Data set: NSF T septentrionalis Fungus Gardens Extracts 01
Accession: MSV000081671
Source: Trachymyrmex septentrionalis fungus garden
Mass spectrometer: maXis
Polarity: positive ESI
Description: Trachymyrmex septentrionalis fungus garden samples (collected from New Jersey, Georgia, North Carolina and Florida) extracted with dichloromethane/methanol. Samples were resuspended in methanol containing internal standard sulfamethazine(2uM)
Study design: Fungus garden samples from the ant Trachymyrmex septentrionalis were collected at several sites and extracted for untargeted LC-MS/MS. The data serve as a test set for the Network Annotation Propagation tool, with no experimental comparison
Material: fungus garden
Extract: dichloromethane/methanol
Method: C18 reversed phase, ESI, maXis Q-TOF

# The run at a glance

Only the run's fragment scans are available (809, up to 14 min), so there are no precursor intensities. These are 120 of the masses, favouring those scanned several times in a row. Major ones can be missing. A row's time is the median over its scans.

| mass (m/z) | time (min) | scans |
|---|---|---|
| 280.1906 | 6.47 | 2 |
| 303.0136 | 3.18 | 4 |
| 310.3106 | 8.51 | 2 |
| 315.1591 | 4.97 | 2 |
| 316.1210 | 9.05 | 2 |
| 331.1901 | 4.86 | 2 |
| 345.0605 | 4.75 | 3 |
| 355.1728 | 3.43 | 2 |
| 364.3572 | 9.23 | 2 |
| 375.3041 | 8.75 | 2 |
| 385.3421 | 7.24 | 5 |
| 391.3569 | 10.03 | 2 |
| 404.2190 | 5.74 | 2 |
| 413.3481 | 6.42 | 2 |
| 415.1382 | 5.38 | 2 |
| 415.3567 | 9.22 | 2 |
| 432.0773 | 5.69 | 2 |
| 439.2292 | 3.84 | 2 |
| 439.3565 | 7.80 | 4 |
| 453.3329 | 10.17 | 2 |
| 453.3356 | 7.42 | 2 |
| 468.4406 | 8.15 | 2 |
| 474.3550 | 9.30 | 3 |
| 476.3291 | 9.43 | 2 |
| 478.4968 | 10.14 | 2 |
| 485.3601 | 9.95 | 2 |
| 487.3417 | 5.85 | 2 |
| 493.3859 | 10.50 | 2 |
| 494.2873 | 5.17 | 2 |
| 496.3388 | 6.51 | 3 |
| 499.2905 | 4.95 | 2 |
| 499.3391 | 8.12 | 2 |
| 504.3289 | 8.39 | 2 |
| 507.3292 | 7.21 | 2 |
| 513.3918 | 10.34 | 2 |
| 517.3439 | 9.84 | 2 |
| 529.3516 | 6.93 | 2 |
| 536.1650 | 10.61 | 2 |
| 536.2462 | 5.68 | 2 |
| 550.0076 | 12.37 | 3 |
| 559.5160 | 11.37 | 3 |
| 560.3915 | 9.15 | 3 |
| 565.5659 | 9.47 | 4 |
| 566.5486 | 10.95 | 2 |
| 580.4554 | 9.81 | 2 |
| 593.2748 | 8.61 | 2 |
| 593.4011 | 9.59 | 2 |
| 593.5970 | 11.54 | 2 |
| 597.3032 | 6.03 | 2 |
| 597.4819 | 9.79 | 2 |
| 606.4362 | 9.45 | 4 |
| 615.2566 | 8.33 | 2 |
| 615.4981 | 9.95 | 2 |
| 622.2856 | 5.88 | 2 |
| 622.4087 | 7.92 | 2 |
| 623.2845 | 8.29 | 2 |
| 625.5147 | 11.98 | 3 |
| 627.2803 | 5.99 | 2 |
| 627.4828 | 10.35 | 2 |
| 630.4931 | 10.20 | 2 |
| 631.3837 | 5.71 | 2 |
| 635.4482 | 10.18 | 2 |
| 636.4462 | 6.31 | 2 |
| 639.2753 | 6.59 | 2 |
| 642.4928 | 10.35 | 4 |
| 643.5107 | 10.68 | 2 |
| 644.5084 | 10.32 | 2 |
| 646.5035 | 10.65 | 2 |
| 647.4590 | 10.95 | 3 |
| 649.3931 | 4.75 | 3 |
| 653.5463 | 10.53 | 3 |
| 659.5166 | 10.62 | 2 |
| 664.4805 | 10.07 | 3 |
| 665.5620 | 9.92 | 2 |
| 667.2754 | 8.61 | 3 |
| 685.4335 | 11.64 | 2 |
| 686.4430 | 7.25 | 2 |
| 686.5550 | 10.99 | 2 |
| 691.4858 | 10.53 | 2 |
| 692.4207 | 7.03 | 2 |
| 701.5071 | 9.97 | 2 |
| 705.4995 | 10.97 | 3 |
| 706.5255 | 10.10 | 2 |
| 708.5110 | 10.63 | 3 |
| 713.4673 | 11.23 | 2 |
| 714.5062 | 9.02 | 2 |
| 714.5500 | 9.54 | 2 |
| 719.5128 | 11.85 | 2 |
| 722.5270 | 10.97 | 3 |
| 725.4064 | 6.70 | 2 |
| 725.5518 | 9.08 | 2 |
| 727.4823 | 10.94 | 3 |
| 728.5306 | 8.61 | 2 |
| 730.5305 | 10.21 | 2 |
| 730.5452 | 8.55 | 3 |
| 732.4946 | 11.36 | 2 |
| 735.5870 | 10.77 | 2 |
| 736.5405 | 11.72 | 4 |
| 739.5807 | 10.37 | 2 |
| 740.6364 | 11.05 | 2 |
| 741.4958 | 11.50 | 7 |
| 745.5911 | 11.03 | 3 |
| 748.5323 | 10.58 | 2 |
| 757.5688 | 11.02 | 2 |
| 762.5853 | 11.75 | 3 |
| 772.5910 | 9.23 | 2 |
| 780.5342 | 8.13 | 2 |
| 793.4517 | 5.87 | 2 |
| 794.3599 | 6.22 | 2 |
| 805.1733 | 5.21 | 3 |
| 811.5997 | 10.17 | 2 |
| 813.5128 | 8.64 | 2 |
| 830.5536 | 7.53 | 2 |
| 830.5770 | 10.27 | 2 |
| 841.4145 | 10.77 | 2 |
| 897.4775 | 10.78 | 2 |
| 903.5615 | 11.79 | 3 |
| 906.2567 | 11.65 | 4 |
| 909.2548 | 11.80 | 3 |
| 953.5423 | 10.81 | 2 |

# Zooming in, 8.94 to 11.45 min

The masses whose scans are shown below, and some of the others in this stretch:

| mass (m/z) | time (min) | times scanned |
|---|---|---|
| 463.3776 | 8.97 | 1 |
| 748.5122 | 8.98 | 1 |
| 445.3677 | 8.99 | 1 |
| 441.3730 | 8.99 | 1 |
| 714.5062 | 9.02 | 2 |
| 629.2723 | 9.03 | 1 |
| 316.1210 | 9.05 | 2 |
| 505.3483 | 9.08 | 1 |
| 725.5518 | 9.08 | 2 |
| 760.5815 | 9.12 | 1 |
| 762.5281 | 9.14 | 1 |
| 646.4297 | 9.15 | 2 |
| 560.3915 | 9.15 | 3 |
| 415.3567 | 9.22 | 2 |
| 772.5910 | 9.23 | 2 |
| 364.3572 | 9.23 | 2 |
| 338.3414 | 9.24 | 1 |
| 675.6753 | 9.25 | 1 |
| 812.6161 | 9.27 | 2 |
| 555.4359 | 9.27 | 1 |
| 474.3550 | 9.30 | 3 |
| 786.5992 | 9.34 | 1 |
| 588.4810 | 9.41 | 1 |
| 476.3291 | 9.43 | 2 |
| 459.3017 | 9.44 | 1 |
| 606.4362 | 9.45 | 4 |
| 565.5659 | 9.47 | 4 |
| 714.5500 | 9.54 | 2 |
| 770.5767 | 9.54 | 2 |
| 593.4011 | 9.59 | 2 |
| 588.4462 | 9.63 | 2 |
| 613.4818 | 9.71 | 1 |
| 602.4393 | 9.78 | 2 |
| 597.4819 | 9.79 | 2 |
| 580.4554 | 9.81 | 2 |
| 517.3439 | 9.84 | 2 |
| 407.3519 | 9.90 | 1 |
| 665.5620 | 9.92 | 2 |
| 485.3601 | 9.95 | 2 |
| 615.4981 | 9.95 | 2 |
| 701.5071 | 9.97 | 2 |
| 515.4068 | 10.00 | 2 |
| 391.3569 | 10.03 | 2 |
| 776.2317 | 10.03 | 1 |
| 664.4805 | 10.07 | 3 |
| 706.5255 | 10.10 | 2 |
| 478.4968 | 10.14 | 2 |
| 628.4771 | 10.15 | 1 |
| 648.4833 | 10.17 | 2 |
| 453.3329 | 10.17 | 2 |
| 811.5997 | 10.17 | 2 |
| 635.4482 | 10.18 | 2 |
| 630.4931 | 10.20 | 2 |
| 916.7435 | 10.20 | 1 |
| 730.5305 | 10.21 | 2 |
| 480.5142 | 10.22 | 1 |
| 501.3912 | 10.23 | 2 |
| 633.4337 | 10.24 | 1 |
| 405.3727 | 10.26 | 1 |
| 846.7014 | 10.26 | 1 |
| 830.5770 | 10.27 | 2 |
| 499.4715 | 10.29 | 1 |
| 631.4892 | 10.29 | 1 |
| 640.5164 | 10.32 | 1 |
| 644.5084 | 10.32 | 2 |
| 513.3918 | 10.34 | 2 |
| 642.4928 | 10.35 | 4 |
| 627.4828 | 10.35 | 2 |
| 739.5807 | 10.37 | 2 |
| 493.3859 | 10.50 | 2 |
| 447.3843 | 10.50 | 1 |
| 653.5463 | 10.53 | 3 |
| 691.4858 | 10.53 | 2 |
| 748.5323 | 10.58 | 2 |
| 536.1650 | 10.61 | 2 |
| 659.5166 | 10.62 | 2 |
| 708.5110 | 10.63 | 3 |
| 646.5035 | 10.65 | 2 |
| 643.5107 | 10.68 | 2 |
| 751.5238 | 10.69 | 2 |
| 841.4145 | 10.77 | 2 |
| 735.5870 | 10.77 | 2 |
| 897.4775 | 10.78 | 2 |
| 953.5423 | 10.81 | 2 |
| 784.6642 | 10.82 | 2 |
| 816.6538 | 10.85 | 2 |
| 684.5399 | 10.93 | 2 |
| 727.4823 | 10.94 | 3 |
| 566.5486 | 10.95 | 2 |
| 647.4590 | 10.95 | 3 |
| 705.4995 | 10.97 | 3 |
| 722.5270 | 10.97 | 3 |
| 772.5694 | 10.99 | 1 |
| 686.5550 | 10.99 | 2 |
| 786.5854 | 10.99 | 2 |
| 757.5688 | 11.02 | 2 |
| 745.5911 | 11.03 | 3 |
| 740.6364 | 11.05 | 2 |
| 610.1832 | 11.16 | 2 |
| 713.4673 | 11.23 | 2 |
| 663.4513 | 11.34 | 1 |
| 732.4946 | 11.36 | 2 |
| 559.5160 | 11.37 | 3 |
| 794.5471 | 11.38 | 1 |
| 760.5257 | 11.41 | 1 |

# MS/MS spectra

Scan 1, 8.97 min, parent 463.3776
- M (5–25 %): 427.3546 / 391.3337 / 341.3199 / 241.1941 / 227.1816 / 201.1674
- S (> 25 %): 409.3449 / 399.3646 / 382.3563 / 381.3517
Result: Ion formula probably C29H51O4+. A better scan would help confirm this.

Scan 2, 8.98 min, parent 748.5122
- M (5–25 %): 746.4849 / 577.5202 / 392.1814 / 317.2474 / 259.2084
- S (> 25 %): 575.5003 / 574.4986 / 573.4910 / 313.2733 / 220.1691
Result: Ion formula probably C39H75NO10P+.

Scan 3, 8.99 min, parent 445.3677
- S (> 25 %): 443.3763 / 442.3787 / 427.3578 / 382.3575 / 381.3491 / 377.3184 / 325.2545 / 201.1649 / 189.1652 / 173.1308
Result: Ion formula probably C29H49O3+.

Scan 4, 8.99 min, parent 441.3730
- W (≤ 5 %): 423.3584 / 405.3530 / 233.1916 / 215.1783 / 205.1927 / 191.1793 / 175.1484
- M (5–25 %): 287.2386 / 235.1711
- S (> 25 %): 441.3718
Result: Composition C30H49O2+; not identified further. A better scan would help confirm this.

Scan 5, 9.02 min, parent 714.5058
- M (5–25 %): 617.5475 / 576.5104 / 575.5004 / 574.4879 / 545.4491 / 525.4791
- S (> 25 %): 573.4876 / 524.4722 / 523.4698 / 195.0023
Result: [M+H]+ of PE 34:3, C39H72NO8P (rule-based lipid annotation).
Peak formulas, by exact mass: 575.5004 C37H67O4+ | 573.4876 C37H65O4+ | 523.4698 C33H63O4+

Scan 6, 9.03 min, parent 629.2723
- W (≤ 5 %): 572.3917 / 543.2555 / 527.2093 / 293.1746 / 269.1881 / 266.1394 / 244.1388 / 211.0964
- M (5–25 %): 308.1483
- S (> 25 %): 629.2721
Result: Ion formula probably C36H38N4NaO5+. Another ion of the same compound would help confirm this. Estimated probability 0.73.
Peak formulas, by exact mass: 629.2721 C36H38N4NaO5+ (precursor) | 308.1483 C16H22NO5+ | 269.1881 C17H26NaO+ | 266.1394 C14H20NO4+ | 211.0964 C11H15O4+

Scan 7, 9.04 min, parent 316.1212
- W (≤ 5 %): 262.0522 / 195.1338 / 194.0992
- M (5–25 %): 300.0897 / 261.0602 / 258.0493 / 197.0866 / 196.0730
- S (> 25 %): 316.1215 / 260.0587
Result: [M+H]+ of C17H18ClN3O; best candidate, uncertain: Bumetrizole, Cc1cc(-n2nc3ccc(Cl)cc3n2)c(O)c(C(C)(C)C)c1. Estimated probability 0.62. Class: Azoles.
Peak formulas, by exact mass: 316.1215 C17H19ClN3O+ (precursor) | 300.0897 C16H15ClN3O+ (CH4 lost) | 260.0587 C13H11ClN3O+ (C4H8 lost)
Candidates for C17H18ClN3O [M+H]+, with the chance of each: Bumetrizole, Cc1cc(-n2nc3ccc(Cl)cc3n2)c(O)c(C(C)(C)C)c1 (0.62) | none of these (0.38)

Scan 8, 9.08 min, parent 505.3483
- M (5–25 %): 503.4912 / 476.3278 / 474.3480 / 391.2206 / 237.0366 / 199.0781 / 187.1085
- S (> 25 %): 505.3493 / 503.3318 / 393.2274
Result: Ion formula probably C28H50NaO6+. A better scan would help confirm this.

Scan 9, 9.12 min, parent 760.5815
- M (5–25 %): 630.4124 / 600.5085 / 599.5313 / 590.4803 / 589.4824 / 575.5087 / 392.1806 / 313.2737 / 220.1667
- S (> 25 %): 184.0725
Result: Ion formula probably C42H83NO8P+. Estimated probability 0.74.
Peak formulas, by exact mass: 600.5085 C35H71NO4P+ | 313.2737 C19H37O3+ | 184.0725 C5H15NO4P+

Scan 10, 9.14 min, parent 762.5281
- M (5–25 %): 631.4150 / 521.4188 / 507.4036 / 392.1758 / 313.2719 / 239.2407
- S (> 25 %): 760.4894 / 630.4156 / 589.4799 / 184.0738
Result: A weak lead: PS 34:1, C40H76NO10P, [M+H]+. Estimated probability 0.60.
Peak formulas, by exact mass: 589.4799 C37H65O5+ | 521.4188 C32H57O5+ | 507.4036 C31H55O5+ | 184.0738 C5H15NO4P+

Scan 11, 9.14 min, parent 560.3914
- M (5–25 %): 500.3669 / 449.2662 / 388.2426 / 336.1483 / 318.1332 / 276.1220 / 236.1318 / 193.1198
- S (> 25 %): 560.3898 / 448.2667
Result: Ion formula probably C31H55NNaO6+. A better scan would help confirm this.

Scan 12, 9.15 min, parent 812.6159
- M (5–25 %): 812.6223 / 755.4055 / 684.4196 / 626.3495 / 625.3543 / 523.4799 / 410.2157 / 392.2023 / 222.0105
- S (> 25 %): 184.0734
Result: phosphatidylcholine; PC 38:3; C46H86NO8P; [M+H]+. Sum composition; the individual chains are not resolved.
Peak formulas, by exact mass: 812.6223 C46H87NO8P+ (precursor) | 184.0734 C5H15NO4P+

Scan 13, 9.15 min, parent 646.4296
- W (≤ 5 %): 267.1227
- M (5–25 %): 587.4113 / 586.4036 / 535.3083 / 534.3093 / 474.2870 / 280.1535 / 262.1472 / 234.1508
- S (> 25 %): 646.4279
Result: Ion formula probably C35H61NNaO8+. A better scan would help confirm this.

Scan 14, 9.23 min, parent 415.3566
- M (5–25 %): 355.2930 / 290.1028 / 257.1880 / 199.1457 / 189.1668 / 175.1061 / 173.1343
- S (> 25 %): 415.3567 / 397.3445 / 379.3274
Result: Ion formula probably C28H47O2+. Some main peaks are unassigned, so the spectrum may be mixed.

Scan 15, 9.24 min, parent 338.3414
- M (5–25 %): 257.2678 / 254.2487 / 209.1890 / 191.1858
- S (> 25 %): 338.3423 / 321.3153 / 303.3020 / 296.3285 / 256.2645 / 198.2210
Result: Composition C22H44NO+; not identified further.

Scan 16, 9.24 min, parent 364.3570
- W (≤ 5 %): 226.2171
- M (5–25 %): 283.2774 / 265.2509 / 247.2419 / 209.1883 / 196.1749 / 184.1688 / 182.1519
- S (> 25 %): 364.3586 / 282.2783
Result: Ion C24H46NO+, likely [M+H]+ of C24H45NO; structure open.

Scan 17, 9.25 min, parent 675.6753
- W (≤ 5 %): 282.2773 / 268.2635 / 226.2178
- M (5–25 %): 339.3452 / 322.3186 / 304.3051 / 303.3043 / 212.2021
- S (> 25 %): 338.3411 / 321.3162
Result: Composition C44H87N2O2+; not identified further. Estimated probability 1.00. Class: Fatty Acyls.
Peak formulas, by exact mass: 338.3411 C22H44NO+ | 321.3162 C22H41O+ | 303.3043 C22H39+

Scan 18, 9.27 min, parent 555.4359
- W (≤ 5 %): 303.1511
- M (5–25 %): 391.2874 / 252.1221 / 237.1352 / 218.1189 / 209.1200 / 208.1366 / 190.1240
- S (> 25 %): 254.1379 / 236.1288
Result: Ion formula probably C31H59N2O6+. Another ion of the same compound would help confirm this. Estimated probability 0.51.
Peak formulas, by exact mass: 254.1379 C13H20NO4+ | 252.1221 C13H18NO4+ | 236.1288 C13H18NO3+

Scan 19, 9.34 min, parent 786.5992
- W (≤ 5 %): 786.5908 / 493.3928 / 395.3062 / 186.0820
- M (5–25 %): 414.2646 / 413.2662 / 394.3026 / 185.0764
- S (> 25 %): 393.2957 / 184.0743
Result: phosphatidylcholine; PC 36:2; C44H84NO8P; [M+H]+. Only the total of carbons and double bonds is known.
Peak formulas, by exact mass: 786.5908 C44H85NO8P+ (precursor) | 414.2646 C25H36NO4+ | 413.2662 C19H42O7P+

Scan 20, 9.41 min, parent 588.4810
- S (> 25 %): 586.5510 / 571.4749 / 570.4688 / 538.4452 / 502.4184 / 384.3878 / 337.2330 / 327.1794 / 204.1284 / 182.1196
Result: Composition C33H66NO7+; not identified further. A better scan would help confirm this.

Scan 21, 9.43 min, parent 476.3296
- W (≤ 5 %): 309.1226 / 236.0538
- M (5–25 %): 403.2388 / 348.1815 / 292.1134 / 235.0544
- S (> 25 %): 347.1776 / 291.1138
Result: [M+NH4]+ of C28H43O3P; best candidate, uncertain: bis(2,4-ditert-butylphenyl) hydrogen phosphite, CC(C)(C)c1ccc(OP(O)Oc2ccc(C(C)(C)C)cc2C(C)(C)C)c(C(C)(C)C)c1. Estimated probability 0.57. Class: Benzene and substituted derivatives.
Peak formulas, by exact mass: 403.2388 C24H36O3P+ (C4H11N lost) | 347.1776 C20H28O3P+ | 291.1138 C16H20O3P+
Candidates for C28H43O3P [M+NH4]+, with the chance of each: bis(2,4-ditert-butylphenyl) hydrogen phosphite, CC(C)(C)c1ccc(OP(O)Oc2ccc(C(C)(C)C)cc2C(C)(C)C)c(C(C)(C)C)c1 (0.57) | none of these (0.43)

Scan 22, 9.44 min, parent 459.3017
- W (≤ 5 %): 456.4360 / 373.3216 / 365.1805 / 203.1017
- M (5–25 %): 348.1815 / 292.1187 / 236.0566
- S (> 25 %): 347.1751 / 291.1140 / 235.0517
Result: Elutes with scan 21, and the two masses fit one molecule, C28H43O3P, as [M+NH4]+ there and [M+H]+ here. The ion is then C28H44O3P+.
Peak formulas, by exact mass: 347.1751 C20H28O3P+ | 291.1140 C16H20O3P+ | 235.0517 C12H12O3P+

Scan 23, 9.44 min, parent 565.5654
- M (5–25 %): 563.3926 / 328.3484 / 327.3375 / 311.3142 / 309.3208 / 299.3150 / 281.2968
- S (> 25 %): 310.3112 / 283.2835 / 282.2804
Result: Composition C36H73N2O2+; not identified further. A better scan would help confirm this.

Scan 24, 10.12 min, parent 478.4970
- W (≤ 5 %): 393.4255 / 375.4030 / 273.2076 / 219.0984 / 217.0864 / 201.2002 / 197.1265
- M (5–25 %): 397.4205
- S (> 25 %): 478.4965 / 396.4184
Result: Ion formula probably C32H64NO+. Estimated probability 0.64.
Peak formulas, by exact mass: 478.4965 C32H64NO+ (precursor) | 396.4184 C26H54NO+ (C6H10 lost)

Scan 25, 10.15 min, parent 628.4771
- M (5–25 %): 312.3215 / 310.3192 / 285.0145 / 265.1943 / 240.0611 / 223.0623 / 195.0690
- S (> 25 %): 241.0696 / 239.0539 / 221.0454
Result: Ion formula probably C35H66NO8+. A better scan would help confirm this.

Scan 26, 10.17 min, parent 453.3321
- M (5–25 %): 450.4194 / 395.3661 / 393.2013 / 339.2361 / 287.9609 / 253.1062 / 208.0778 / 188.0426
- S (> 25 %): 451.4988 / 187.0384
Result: Composition C28H46NaO3+; not identified further. Another ion of the same compound would help confirm this.

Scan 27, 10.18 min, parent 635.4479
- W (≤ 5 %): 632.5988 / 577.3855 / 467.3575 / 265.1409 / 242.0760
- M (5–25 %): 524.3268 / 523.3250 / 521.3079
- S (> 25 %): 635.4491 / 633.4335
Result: Ion formula probably C35H64NaO8+. Another ion of the same compound would help confirm this.

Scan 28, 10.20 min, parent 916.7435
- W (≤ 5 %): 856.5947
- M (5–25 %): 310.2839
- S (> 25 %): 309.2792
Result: Ion formula probably C52H102NO11+. Estimated probability 0.65.
Peak formulas, by exact mass: 309.2792 C20H37O2+
Candidates for C52H98O11 [M+NH4]+, with the chance of each: CCCCCCCCC=CCCCCCCCC(=O)OCCOCCOCCOCCOCCOCCOCCOCCOC(=O)CCCCCCCC=CCCCCCCCC (in silico) (0.22) | none of these (0.78)

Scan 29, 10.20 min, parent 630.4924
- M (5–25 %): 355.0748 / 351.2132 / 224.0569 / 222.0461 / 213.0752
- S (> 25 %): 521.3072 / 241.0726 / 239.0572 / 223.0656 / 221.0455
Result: Ion formula probably C35H68NO8+. A better scan would help confirm this.

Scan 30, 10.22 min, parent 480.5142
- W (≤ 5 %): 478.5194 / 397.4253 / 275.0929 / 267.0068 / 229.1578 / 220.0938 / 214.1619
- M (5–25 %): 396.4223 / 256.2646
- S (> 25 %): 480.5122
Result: Ion formula probably C32H66NO+.

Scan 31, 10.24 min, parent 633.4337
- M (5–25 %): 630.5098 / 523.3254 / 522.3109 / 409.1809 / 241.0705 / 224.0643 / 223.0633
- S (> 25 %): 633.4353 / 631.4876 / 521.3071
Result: Ion formula probably C35H62NaO8+.

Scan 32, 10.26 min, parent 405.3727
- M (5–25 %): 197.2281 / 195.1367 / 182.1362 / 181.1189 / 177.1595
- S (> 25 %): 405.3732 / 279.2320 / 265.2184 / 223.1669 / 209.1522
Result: Composition C27H49O2+; not identified further. A better scan would help confirm this.

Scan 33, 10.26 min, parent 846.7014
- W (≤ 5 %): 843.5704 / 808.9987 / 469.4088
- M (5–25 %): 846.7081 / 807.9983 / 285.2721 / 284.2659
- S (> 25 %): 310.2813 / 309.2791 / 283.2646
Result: Ion formula probably C48H96NO10+. A better scan would help confirm this.

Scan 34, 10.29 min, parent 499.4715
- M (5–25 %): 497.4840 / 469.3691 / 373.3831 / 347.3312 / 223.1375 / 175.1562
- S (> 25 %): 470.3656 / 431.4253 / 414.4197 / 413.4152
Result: Ion formula probably C31H63O4+. Some main peaks are unassigned, so the spectrum may be mixed.

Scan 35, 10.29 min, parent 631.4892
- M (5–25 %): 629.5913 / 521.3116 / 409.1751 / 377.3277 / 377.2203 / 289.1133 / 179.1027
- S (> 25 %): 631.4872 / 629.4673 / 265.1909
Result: Ion formula probably C37H68NaO6+. Another ion of the same compound would help confirm this.

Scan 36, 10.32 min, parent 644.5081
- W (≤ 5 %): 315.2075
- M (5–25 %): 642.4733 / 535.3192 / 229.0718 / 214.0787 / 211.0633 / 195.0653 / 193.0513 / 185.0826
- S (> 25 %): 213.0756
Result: Ion formula probably C36H70NO8+. A better scan would help confirm this. Estimated probability 0.69.
Peak formulas, by exact mass: 213.0756 C10H13O5+ | 195.0653 C10H11O4+

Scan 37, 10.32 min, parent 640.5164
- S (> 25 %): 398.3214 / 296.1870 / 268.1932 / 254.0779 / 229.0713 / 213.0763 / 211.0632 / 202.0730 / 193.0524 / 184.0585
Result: Ion formula probably C37H70NO7+. A better scan would help confirm this.

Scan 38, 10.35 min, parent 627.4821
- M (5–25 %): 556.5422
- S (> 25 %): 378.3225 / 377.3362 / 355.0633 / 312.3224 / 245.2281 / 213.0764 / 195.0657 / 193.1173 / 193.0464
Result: Ion formula probably C36H67O8+. Another ion of the same compound would help confirm this. Some main peaks are unassigned, so the spectrum may be mixed.

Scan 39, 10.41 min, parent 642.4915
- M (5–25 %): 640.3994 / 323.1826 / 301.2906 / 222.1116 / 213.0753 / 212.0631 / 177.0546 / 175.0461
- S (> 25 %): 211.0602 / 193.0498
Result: Ion formula probably C36H68NO8+. Another ion of the same compound would help confirm this. Estimated probability 0.69.
Peak formulas, by exact mass: 222.1116 C12H16NO3+ | 213.0753 C10H13O5+ | 211.0602 C10H11O5+ | 193.0498 C10H9O4+ | 177.0546 C10H9O3+

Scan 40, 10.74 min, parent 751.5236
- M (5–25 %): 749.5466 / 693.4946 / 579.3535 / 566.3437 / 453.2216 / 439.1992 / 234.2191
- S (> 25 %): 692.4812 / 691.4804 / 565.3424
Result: A weak lead: PS 32:1, C38H72NO10P, [M+NH4]+.

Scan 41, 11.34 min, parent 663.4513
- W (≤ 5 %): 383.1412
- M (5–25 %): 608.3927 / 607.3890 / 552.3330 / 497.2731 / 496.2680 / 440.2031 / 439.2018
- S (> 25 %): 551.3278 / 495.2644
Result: C42H63O4P, seen as [M+H]+. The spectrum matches Tris(2,4-di-tert-butylphenyl)phosphate, CC(C)(C)c1ccc(OP(=O)(Oc2ccc(C(C)(C)C)cc2C(C)(C)C)Oc2ccc(C(C)(C)C)cc2C(C)(C)C)c(C(C)(C)C)c1 (MSI level 2). No standard was run, so an isomer is possible. (Organic phosphoric acids and derivatives).
Peak formulas, by exact mass: 607.3890 C38H56O4P+ (C4H8 lost) | 551.3278 C34H48O4P+ | 495.2644 C30H40O4P+ | 439.2018 C26H32O4P+ | 383.1412 C22H24O4P+

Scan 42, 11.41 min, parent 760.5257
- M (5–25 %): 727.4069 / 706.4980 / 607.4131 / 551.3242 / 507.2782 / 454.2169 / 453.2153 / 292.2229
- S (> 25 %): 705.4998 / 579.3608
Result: Ion formula probably C44H75NO7P+. Another ion of the same compound would help confirm this.

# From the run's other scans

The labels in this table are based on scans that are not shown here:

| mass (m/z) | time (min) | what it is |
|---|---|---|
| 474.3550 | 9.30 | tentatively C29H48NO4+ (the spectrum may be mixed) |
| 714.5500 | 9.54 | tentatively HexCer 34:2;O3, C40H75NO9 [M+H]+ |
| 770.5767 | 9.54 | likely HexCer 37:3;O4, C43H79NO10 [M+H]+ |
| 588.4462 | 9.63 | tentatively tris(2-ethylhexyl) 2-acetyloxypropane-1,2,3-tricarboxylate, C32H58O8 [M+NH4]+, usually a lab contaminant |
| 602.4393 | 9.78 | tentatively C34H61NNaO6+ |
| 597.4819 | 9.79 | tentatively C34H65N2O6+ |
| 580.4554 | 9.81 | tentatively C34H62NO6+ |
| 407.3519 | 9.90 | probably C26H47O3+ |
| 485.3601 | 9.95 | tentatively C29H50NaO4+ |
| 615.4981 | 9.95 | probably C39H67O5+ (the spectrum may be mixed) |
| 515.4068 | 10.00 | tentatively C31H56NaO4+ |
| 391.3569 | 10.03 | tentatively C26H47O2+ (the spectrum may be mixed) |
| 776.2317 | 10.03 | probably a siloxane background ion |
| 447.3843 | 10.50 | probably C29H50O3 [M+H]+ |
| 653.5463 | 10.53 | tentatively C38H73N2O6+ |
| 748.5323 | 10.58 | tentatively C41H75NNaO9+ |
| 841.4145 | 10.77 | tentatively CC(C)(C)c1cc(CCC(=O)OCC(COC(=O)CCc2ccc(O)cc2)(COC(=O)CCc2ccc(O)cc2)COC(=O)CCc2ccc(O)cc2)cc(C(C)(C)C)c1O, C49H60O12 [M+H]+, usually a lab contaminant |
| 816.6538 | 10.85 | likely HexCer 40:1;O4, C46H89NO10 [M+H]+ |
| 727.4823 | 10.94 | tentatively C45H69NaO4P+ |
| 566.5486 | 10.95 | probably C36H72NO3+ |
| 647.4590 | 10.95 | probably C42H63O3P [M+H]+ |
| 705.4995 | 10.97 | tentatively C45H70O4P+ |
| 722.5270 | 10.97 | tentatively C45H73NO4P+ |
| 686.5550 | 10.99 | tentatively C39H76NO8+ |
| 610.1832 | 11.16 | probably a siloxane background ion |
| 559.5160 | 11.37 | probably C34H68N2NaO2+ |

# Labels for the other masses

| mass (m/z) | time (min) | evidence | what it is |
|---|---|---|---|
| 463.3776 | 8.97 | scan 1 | tentatively C29H51O4+ |
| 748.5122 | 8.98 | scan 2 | tentatively C39H75NO10P+ |
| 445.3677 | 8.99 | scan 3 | tentatively C29H49O3+ |
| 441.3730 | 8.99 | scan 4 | probably C30H49O2+ |
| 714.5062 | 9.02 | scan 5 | PE 34:3, C39H72NO8P [M+H]+ |
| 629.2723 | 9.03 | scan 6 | tentatively C36H38N4NaO5+ |
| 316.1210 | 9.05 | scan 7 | tentatively Bumetrizole, C17H18ClN3O [M+H]+, usually a lab contaminant |
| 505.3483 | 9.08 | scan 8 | tentatively C28H50NaO6+ |
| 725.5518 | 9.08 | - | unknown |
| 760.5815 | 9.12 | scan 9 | tentatively C42H83NO8P+ |
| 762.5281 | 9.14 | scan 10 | tentatively PS 34:1, C40H76NO10P [M+H]+ |
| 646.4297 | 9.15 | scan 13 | tentatively C35H61NNaO8+ |
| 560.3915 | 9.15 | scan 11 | tentatively C31H55NNaO6+ |
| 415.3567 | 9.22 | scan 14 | tentatively C28H47O2+ (the spectrum may be mixed) |
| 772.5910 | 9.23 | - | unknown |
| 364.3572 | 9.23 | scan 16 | probably C24H45NO [M+H]+ |
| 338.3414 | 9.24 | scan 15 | probably C22H44NO+ |
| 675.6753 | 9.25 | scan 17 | C44H87N2O2+ |
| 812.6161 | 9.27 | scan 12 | PC 38:3, C46H86NO8P [M+H]+ |
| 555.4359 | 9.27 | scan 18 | tentatively C31H59N2O6+ |
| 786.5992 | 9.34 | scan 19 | PC 36:2, C44H84NO8P [M+H]+ |
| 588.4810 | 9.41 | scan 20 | probably C33H66NO7+ |
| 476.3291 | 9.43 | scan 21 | tentatively bis(2,4-ditert-butylphenyl) hydrogen phosphite, C28H43O3P [M+NH4]+, usually a lab contaminant |
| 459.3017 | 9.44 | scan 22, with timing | probably [M+H]+ of the molecule that gives 476.3291 (C28H43O3P), usually a lab contaminant |
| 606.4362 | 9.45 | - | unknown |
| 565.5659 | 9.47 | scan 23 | probably C36H73N2O2+ |
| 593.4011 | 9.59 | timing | probably [M+Na]+ of the molecule that gives 588.4462 (C32H58O8), usually a lab contaminant |
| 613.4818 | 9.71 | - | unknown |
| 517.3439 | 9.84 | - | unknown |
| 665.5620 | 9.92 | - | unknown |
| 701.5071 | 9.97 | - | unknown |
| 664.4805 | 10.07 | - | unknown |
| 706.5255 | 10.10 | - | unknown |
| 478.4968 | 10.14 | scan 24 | tentatively C32H64NO+ |
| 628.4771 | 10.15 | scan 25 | tentatively C35H66NO8+ |
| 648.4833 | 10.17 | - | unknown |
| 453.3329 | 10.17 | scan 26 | probably C28H46NaO3+ |
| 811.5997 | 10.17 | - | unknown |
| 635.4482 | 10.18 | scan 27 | tentatively C35H64NaO8+ |
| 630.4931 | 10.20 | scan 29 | tentatively C35H68NO8+ |
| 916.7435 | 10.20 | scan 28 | tentatively C52H102NO11+ |
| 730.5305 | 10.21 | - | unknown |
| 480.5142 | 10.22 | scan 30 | tentatively C32H66NO+ |
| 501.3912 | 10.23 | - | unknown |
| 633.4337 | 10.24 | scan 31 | tentatively C35H62NaO8+ |
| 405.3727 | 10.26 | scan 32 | probably C27H49O2+ |
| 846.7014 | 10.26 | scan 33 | tentatively C48H96NO10+ |
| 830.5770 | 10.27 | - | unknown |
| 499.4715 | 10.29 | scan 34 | tentatively C31H63O4+ (the spectrum may be mixed) |
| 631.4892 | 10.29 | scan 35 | tentatively C37H68NaO6+ |
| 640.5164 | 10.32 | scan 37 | tentatively C37H70NO7+ |
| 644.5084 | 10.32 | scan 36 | tentatively C36H70NO8+ |
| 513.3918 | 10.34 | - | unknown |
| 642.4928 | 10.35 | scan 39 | tentatively C36H68NO8+ |
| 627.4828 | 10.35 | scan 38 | tentatively C36H67O8+ (the spectrum may be mixed) |
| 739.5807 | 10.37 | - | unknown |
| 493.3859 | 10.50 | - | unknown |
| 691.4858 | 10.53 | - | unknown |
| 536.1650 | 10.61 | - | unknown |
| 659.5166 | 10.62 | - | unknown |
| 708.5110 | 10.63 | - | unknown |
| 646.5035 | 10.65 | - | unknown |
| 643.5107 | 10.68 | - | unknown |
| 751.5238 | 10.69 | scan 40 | tentatively PS 32:1, C38H72NO10P [M+NH4]+ |
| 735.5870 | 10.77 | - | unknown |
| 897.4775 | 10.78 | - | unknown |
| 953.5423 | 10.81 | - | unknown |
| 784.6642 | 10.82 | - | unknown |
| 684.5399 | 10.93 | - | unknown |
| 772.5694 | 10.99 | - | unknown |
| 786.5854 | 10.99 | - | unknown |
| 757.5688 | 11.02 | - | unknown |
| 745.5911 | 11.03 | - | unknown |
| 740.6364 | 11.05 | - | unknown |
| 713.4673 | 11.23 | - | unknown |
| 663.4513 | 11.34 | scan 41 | putatively Tris(2,4-di-tert-butylphenyl)phosphate, C42H63O4P [M+H]+, usually a lab contaminant |
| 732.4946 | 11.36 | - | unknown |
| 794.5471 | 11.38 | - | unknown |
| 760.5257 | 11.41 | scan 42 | tentatively C44H75NO7P+ |

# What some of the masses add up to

- At 9.43 min, 2 masses probably come from one molecule, tentatively bis(2,4-ditert-butylphenyl) hydrogen phosphite (C28H43O3P), usually a lab contaminant: 476.3291 [M+NH4]+ and 459.3017 [M+H]+.
- At 9.63 min, 2 masses probably come from one molecule, tentatively tris(2-ethylhexyl) 2-acetyloxypropane-1,2,3-tricarboxylate (C32H58O8), usually a lab contaminant: 588.4462 [M+NH4]+ and 593.4011 [M+Na]+.